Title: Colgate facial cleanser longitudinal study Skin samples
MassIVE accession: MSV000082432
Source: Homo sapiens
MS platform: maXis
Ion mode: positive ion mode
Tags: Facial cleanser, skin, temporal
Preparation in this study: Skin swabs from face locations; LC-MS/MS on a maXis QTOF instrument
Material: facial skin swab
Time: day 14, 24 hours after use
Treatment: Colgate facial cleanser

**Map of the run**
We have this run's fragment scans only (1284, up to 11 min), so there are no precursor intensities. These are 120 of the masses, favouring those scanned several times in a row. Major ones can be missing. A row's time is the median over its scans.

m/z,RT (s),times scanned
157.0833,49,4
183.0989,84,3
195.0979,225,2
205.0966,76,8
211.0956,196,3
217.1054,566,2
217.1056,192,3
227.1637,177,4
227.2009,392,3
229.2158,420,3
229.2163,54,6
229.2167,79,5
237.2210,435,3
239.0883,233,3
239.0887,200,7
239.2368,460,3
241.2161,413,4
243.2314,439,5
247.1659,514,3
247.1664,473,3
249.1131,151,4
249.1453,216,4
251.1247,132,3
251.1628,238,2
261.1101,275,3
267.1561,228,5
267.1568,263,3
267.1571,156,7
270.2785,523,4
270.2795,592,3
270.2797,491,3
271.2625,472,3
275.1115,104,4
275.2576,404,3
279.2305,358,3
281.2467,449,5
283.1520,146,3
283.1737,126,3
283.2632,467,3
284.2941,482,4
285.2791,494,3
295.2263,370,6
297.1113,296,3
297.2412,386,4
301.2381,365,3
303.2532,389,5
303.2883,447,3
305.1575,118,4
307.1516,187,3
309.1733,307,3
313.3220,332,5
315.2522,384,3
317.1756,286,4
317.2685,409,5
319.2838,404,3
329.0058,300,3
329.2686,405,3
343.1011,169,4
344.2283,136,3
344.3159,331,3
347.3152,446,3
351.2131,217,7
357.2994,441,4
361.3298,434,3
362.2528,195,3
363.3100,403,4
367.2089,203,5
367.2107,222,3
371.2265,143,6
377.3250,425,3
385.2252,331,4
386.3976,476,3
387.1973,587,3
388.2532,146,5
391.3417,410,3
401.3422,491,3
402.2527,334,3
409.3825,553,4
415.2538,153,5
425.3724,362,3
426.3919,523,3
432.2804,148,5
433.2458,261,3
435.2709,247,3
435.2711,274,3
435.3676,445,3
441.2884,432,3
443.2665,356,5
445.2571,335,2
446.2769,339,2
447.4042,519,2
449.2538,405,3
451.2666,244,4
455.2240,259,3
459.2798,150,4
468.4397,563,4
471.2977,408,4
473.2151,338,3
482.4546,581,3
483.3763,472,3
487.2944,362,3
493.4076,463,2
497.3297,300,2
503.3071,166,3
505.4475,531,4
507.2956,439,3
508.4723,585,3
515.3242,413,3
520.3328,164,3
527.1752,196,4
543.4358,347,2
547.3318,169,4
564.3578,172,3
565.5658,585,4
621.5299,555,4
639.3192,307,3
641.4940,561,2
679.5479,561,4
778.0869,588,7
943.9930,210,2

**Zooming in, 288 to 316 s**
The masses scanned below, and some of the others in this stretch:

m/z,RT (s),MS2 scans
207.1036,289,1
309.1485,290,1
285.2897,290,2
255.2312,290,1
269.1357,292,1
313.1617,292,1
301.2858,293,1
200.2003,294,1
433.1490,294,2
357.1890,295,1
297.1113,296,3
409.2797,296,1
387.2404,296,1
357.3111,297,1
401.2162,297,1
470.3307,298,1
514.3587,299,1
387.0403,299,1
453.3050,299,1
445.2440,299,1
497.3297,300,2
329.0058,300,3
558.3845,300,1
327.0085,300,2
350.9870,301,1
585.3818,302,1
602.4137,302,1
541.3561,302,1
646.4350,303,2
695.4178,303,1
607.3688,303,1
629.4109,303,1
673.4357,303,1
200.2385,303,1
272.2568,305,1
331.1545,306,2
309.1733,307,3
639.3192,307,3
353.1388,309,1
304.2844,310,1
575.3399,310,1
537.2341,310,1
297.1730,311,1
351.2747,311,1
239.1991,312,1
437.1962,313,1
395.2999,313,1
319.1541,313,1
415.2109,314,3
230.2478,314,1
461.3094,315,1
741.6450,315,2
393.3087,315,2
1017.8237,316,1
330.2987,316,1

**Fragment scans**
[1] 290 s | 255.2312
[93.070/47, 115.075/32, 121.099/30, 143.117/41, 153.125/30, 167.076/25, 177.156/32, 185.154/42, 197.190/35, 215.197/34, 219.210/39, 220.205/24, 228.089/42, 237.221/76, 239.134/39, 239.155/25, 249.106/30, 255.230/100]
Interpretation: Tentatively the lipid FA 16:1 (C16H30O2, [M+H]+).

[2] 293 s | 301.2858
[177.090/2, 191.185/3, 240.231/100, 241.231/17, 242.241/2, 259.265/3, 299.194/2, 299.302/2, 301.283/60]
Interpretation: C17H37N2O2+; most likely C17H36N2O2 as [M+H]+. No structure assigned. A better scan would help confirm this. Confidence 0.89.
Possible structures for C17H36N2O2 [M+H]+ (probability):
- lauramidopropyl dimethylamine oxide, CCCCCCCCCCCC(=O)NCCC[N+](C)(C)[O-] 45%
- none of these 55%
Annotated peaks:
- m/z 301.283 precursor
- m/z 240.231 C15H30NO+ (loss of C2H7NO)

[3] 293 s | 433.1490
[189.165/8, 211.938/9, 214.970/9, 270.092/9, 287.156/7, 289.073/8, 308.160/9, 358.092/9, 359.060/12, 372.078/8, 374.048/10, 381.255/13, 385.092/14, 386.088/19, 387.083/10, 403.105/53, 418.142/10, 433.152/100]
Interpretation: Composition C22H25O9+; not identified further. A better scan would help confirm this.

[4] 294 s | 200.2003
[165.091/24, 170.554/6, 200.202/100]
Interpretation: Composition C12H26NO+; not identified further. A better scan would help confirm this.

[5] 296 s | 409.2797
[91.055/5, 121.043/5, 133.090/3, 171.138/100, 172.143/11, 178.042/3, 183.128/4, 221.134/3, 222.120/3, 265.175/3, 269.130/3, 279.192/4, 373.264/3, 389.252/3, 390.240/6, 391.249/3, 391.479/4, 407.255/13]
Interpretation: C20H41O8+; most likely C20H40O8 as [M+H]+. No structure assigned. A better scan would help confirm this. Confidence 0.93.
Possible structures for C20H40O8 [M+H]+ (probability):
- CCCCCCCC(=O)OCCOCCOCCOCCOCCOCCO 42%
- none of these 58%
Annotated peaks:
- m/z 171.138 C10H19O2+
- m/z 91.055 C7H7+

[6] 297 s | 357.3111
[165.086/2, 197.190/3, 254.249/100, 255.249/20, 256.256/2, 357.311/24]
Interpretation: Tentatively carboxymethyl-dimethyl-[3-(tridecanoylamino)propyl]azanium, CCCCCCCCCCCCC(=O)NCCC[N+](C)(C)CC(=O)[O-] or a related isomer (C20H40N2O3, [M+H]+). Confidence 0.50.
Annotated peaks:
- m/z 357.311 precursor
- m/z 254.249 C16H32NO+

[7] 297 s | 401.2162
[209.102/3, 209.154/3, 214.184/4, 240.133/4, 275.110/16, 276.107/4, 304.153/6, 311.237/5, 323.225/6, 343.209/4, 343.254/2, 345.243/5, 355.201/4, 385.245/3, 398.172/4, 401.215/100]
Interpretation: Composition C18H34NaO8+; not identified further. A better scan would help confirm this.

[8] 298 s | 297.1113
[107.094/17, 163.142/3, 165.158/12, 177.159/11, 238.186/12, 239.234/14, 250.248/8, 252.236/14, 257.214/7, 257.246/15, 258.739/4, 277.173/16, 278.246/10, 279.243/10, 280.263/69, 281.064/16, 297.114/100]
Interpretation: Tentative composition C18H17O4+. This ion alone may not settle the call. Much of the strong signal is not assigned to this ion.

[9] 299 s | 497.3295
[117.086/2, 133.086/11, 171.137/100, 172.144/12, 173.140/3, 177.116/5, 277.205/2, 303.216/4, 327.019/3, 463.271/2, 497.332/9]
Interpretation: C24H49O10+; most likely C24H48O10 as [M+H]+. No structure assigned. Confidence 0.80.
Possible structures for C24H48O10 [M+H]+ (probability):
- CCCCCCCC(=O)OCCOCCOCCOCCOCCOCCOCCOCCO 45%
- CCCCC(CC)C(=O)OCCOCCOCCOCCOCCOCCOCCOCCO 8%
- none of these 47%
Annotated peaks:
- m/z 497.332 precursor
- m/z 171.137 C10H19O2+
- m/z 133.086 C6H13O3+

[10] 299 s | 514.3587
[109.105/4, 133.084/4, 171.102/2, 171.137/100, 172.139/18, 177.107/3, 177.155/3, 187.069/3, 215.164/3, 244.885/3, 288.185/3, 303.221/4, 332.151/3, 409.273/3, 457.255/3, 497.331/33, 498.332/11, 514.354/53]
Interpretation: Comes out with scan 9, and the two masses fit one molecule, C24H48O10, as [M+H]+ there and [M+NH4]+ here. So this ion is probably C24H52NO10+.
Annotated peaks:
- m/z 514.354 precursor
- m/z 497.331 C24H49O10+ (loss of NH3)
- m/z 171.137 C10H19O2+

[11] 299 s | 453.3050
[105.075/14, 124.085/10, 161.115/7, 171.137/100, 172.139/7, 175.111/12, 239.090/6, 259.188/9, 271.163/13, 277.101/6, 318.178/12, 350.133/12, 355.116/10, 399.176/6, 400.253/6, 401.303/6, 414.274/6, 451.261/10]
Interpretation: C22H45O9+; most likely C22H44O9 as [M+H]+. No structure assigned. A better scan would help confirm this. Confidence 0.92.
Possible structures for C22H44O9 [M+H]+ (probability):
- CCCCCCCC(=O)OCCOCCOCCOCCOCCOCCOCCO 32%
- CCCCC(CC)C(=O)OCCOCCOCCOCCOCCOCCOCCO 19%
- none of these 49%
Annotated peaks:
- m/z 259.188 C14H27O4+
- m/z 239.090 C12H15O5+
- m/z 175.111 C12H15O+
- m/z 171.137 C10H19O2+

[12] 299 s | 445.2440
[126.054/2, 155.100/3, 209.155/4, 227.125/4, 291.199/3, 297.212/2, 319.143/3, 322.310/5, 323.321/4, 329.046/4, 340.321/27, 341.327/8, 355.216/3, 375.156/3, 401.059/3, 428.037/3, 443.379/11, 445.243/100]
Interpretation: Tentative composition C20H38NaO9+. A better scan would help confirm this.

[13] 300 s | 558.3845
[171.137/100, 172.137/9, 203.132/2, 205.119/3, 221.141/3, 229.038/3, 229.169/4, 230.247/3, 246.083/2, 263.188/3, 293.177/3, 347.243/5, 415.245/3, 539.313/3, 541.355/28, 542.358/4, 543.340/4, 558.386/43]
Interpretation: [M+NH4]+ of C26H52O11; best candidate, uncertain: CCCCCCCC(=O)OCCOCCOCCOCCOCCOCCOCCOCCOCCO. A better scan would help confirm this. Confidence 0.70.
Possible structures for C26H52O11 [M+NH4]+ (probability):
- CCCCCCCC(=O)OCCOCCOCCOCCOCCOCCOCCOCCOCCO 70%
- CCCCC(CC)C(=O)OCCOCCOCCOCCOCCOCCOCCOCCOCCO 5%
- none of these 25%
Annotated peaks:
- m/z 558.386 precursor
- m/z 541.355 C26H53O11+ (loss of NH3)
- m/z 171.137 C10H19O2+

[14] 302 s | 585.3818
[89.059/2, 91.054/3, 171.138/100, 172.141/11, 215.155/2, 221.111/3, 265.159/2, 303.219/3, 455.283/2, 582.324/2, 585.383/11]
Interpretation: [M+H]+ of C28H56O12; best candidate, uncertain: CCCCCCCC(=O)OCCOCCOCCOCCOCCOCCOCCOCCOCCOCCO. Confidence 0.52.
Possible structures for C28H56O12 [M+H]+ (probability):
- CCCCCCCC(=O)OCCOCCOCCOCCOCCOCCOCCOCCOCCOCCO 52%
- CCCCC(CC)C(=O)OCCOCCOCCOCCOCCOCCOCCOCCOCCOCCO 11%
- none of these 37%
Annotated peaks:
- m/z 585.383 precursor
- m/z 171.138 C10H19O2+

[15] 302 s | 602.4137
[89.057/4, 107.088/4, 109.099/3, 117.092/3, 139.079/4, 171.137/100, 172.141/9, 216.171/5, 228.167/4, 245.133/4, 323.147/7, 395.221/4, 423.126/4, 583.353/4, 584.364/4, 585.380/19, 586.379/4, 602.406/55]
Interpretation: Tentative composition C28H60NO12+. This ion alone may not settle the call. Confidence 0.62.
Annotated peaks:
- m/z 602.406 precursor
- m/z 585.380 C28H57O12+ (loss of NH3)
- m/z 323.147 C17H23O6+
- m/z 171.137 C10H19O2+

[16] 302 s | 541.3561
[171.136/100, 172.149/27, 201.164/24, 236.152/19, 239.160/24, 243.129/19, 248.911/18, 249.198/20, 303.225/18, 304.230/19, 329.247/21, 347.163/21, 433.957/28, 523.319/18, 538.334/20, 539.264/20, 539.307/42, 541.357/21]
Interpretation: Comes out with scan 13, and the two masses fit one molecule, C26H52O11, as [M+NH4]+ there and [M+H]+ here. That would make the ion C26H53O11+.

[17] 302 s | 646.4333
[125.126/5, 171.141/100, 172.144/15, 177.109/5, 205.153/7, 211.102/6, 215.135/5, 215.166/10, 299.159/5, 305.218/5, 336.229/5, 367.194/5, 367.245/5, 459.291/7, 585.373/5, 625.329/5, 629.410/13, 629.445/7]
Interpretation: Composition C30H64NO13+; not identified further. A better scan would help confirm this.

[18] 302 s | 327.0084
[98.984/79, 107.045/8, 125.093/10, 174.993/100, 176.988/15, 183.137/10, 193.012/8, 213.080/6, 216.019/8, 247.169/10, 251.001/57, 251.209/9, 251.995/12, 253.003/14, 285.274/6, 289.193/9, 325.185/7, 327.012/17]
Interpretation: Composition C9H19Cl3O4P+; not identified further. A better scan would help confirm this.

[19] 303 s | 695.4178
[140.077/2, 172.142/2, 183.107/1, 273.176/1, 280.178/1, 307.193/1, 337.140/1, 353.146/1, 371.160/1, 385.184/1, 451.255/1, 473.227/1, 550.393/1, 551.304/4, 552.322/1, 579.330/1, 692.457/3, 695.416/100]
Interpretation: Composition C32H64NaO14+; not identified further. This ion alone may not settle the call.

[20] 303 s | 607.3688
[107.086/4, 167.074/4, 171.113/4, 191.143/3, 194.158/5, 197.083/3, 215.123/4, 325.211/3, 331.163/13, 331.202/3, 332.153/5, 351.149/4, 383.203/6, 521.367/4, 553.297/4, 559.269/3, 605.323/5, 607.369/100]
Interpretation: Composition C28H56NaO12+; not identified further. This ion alone may not settle the call.

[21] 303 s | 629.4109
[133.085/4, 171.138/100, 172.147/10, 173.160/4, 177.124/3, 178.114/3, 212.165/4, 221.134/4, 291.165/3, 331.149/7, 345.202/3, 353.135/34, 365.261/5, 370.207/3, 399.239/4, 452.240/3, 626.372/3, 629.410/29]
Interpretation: C30H61O13+; most likely C30H60O13 as [M+H]+. No structure assigned. A better scan would help confirm this. Confidence 0.70.
Possible structures for C30H60O13 [M+H]+ (probability):
- CCCCC(CC)C(=O)OCCOCCOCCOCCOCCOCCOCCOCCOCCOCCOCCO 6%
- CCCCCCCC(=O)OCCOCCOCCOCCOCCOCCOCCOCCOCCOCCOCCO 5%
- none of these 89%
Annotated peaks:
- m/z 629.410 precursor
- m/z 171.138 C10H19O2+
- m/z 133.085 C6H13O3+

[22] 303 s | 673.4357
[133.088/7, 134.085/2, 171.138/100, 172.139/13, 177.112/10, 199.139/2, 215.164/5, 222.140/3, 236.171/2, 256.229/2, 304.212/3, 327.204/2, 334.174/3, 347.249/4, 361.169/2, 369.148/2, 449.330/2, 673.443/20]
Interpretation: Tentative composition C32H65O14+. A better scan would help confirm this. Confidence 0.77.
Annotated peaks:
- m/z 673.443 precursor
- m/z 215.164 C12H23O3+
- m/z 177.112 C8H17O4+
- m/z 171.138 C10H19O2+

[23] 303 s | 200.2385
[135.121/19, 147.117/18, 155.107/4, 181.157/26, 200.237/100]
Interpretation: Composition C13H30N+; not identified further. A better scan would help confirm this.

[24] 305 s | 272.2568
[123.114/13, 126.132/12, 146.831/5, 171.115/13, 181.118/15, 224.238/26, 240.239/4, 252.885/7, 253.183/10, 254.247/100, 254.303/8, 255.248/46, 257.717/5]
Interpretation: C16H34NO2+; most likely C16H33NO2 as [M+H]+. No structure assigned. A better scan would help confirm this. Confidence 0.91.
Annotated peaks:
- m/z 254.247 C16H32NO+ (loss of H2O)
- m/z 224.238 C15H30N+ (loss of CH4O2)

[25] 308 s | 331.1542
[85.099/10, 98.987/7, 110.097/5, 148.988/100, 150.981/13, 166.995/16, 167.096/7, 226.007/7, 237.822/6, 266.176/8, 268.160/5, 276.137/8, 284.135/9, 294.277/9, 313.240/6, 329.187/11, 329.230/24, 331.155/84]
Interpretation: Tentatively 2-dodecanoyloxyethanesulfonic acid, CCCCCCCCCCCC(=O)OCCS(=O)(=O)O or a related isomer (C14H28O5S, [M+Na]+). A better scan would help confirm this. Confidence 0.64.
Annotated peaks:
- m/z 331.155 precursor
- m/z 148.988 C2H6NaO4S+
- m/z 98.987 C2H4NaOS+

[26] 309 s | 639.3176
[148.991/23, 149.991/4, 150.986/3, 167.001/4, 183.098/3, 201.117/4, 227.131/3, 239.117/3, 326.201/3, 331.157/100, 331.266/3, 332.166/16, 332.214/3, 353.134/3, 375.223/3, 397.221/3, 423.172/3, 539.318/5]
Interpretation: Appears at about the same time as scan 25, and together they fit one molecule, C14H28O5S, as [M+Na]+ there and [2M+Na]+ here. That would make the ion C28H56NaO10S2+.
Annotated peaks:
- m/z 148.991 C4H5O4S+

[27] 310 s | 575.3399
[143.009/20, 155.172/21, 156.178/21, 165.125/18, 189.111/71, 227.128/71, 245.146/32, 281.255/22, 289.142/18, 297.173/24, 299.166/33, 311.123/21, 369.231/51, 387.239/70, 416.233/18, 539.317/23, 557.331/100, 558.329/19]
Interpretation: Composition C29H51O11+; not identified further. A better scan would help confirm this.

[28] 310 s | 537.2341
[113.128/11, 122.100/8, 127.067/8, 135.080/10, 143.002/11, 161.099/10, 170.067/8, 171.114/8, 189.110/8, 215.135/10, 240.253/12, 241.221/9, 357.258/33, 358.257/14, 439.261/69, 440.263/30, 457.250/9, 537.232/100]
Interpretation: Tentative composition C22H42NaO11S+. A better scan would help confirm this.

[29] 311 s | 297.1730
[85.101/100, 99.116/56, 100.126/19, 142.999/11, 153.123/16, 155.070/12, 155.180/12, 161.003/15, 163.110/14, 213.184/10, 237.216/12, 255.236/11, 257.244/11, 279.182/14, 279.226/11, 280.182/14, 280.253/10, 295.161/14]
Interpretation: Low-mass fragments fit 155.180 C11H23+, 99.116 C7H15+, 85.101 C6H13+.

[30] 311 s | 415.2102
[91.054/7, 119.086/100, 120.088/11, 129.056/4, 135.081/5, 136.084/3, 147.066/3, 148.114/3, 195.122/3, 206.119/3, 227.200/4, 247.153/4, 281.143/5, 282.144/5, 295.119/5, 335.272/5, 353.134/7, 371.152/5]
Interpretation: C24H31O6+; most likely C24H30O6 as [M+H]+. No structure assigned. Confidence 0.82.
Annotated peaks:
- m/z 295.119 C15H19O6+
- m/z 247.153 C12H23O5+
- m/z 135.081 C9H11O+
- m/z 119.086 C9H11+
- m/z 91.054 C7H7+

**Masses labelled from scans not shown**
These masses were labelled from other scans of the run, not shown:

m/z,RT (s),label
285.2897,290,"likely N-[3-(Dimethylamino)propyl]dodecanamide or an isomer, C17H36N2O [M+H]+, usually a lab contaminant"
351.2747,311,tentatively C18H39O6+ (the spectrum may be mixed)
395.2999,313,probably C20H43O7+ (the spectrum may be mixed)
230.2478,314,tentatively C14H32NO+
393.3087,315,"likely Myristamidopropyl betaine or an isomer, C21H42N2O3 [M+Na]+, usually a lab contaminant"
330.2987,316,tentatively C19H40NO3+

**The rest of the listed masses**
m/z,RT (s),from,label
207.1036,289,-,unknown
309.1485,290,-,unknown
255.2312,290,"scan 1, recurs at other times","tentatively FA 16:1, C16H30O2 [M+H]+ (perhaps background, or a peak's tail)"
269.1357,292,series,"likely a PEG-type polymer or detergent, in a series 44.026 Da apart in neutral mass"
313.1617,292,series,"likely a PEG-type polymer or detergent, in a series 44.026 Da apart in neutral mass"
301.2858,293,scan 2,probably C17H36N2O2 [M+H]+
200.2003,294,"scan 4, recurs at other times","probably C12H26NO+ (perhaps background, or a peak's tail)"
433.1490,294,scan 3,probably C22H25O9+
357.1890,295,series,"likely a PEG-type polymer or detergent, in a series 44.026 Da apart in neutral mass"
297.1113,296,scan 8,tentatively C18H17O4+ (the spectrum may be mixed)
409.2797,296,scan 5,"probably C20H40O8 [M+H]+, in a PEG-type series, so probably a contaminant"
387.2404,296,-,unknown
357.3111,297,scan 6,"tentatively carboxymethyl-dimethyl-[3-(tridecanoylamino)propyl]azanium or an isomer, C20H40N2O3 [M+H]+, usually a lab contaminant"
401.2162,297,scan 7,"probably C18H34NaO8+, in a PEG-type series, so probably a contaminant"
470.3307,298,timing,"probably [M+NH4]+ of the molecule that gives 453.3050 (C22H44O9), in a PEG-type series, so probably a contaminant"
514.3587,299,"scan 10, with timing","probably [M+NH4]+ of the molecule that gives 497.3297 (C24H48O10), in a PEG-type series, so probably a contaminant"
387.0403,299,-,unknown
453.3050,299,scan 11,"probably C22H44O9 [M+H]+, in a PEG-type series, so probably a contaminant"
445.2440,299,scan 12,"tentatively C20H38NaO9+, in a PEG-type series, so probably a contaminant"
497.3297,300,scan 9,"probably C24H48O10 [M+H]+, in a PEG-type series, so probably a contaminant"
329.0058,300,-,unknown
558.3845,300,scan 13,"tentatively CCCCCCCC(=O)OCCOCCOCCOCCOCCOCCOCCOCCOCCO, C26H52O11 [M+NH4]+, usually a lab contaminant"
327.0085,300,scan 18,probably C9H19Cl3O4P+
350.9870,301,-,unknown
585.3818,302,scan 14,"tentatively CCCCCCCC(=O)OCCOCCOCCOCCOCCOCCOCCOCCOCCOCCO, C28H56O12 [M+H]+, usually a lab contaminant"
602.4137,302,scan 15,tentatively C28H60NO12+
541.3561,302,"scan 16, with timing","probably [M+H]+ of the molecule that gives 558.3845 (tentatively CCCCCCCC(=O)OCCOCCOCCOCCOCCOCCOCCOCCOCCO), usually a lab contaminant"
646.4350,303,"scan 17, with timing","probably [M+NH4]+ of the molecule that gives 629.4109 (C30H60O13), in a PEG-type series, so probably a contaminant"
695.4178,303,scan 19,probably C32H64NaO14+
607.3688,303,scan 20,probably C28H56NaO12+
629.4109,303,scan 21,"probably C30H60O13 [M+H]+, in a PEG-type series, so probably a contaminant"
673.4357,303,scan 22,"tentatively C32H65O14+, in a PEG-type series, so probably a contaminant"
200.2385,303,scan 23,probably C13H30N+
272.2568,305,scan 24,probably C16H33NO2 [M+H]+
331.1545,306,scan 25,"tentatively 2-dodecanoyloxyethanesulfonic acid or an isomer, C14H28O5S [M+Na]+, usually a lab contaminant"
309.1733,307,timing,"probably [M+H]+ of the molecule that gives 331.1545 (tentatively 2-dodecanoyloxyethanesulfonic acid or an isomer), usually a lab contaminant"
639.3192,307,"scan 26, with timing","probably [2M+Na]+ of the molecule that gives 331.1545 (tentatively 2-dodecanoyloxyethanesulfonic acid or an isomer), usually a lab contaminant"
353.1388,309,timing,"probably [M+2Na-H]+ of the molecule that gives 331.1545 (tentatively 2-dodecanoyloxyethanesulfonic acid or an isomer), usually a lab contaminant"
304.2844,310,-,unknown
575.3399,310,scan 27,probably C29H51O11+
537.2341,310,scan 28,tentatively C22H42NaO11S+
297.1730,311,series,"likely a PEG-type polymer or detergent, in a series 44.026 Da apart in neutral mass"
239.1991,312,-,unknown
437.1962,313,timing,probably [M+Na]+ of the molecule that gives 415.2109 (C24H30O6)
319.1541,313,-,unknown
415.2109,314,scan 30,probably C24H30O6 [M+H]+
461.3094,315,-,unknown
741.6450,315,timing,"probably [2M+H]+ of the molecule that gives 393.3087 (likely Myristamidopropyl betaine or an isomer), usually a lab contaminant"
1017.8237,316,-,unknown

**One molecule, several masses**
- At 299 s, 2 masses probably come from one molecule, C22H44O9, in a PEG-type series, so probably a contaminant: 453.3050 [M+H]+ and 470.3307 [M+NH4]+.
- At 300 s, 2 masses probably come from one molecule, C24H48O10, in a PEG-type series, so probably a contaminant: 497.3297 [M+H]+ and 514.3587 [M+NH4]+.
- At 300 s, 2 masses probably come from one molecule, tentatively CCCCCCCC(=O)OCCOCCOCCOCCOCCOCCOCCOCCOCCO (C26H52O11), usually a lab contaminant: 558.3845 [M+NH4]+ and 541.3561 [M+H]+.
- At 303 s, 2 masses probably come from one molecule, C30H60O13, in a PEG-type series, so probably a contaminant: 629.4109 [M+H]+ and 646.4350 [M+NH4]+.
- At 306 s, 4 masses probably come from one molecule, tentatively 2-dodecanoyloxyethanesulfonic acid or an isomer (C14H28O5S), usually a lab contaminant: 331.1545 [M+Na]+, 309.1733 [M+H]+, 353.1388 [M+2Na-H]+ and 639.3192 [2M+Na]+.
- At 314 s, 2 masses probably come from one molecule, C24H30O6: 415.2109 [M+H]+ and 437.1962 [M+Na]+.
- At 315 s, 2 masses probably come from one molecule, likely Myristamidopropyl betaine or an isomer (C21H42N2O3), usually a lab contaminant: 393.3087 [M+Na]+ and 741.6450 [2M+H]+.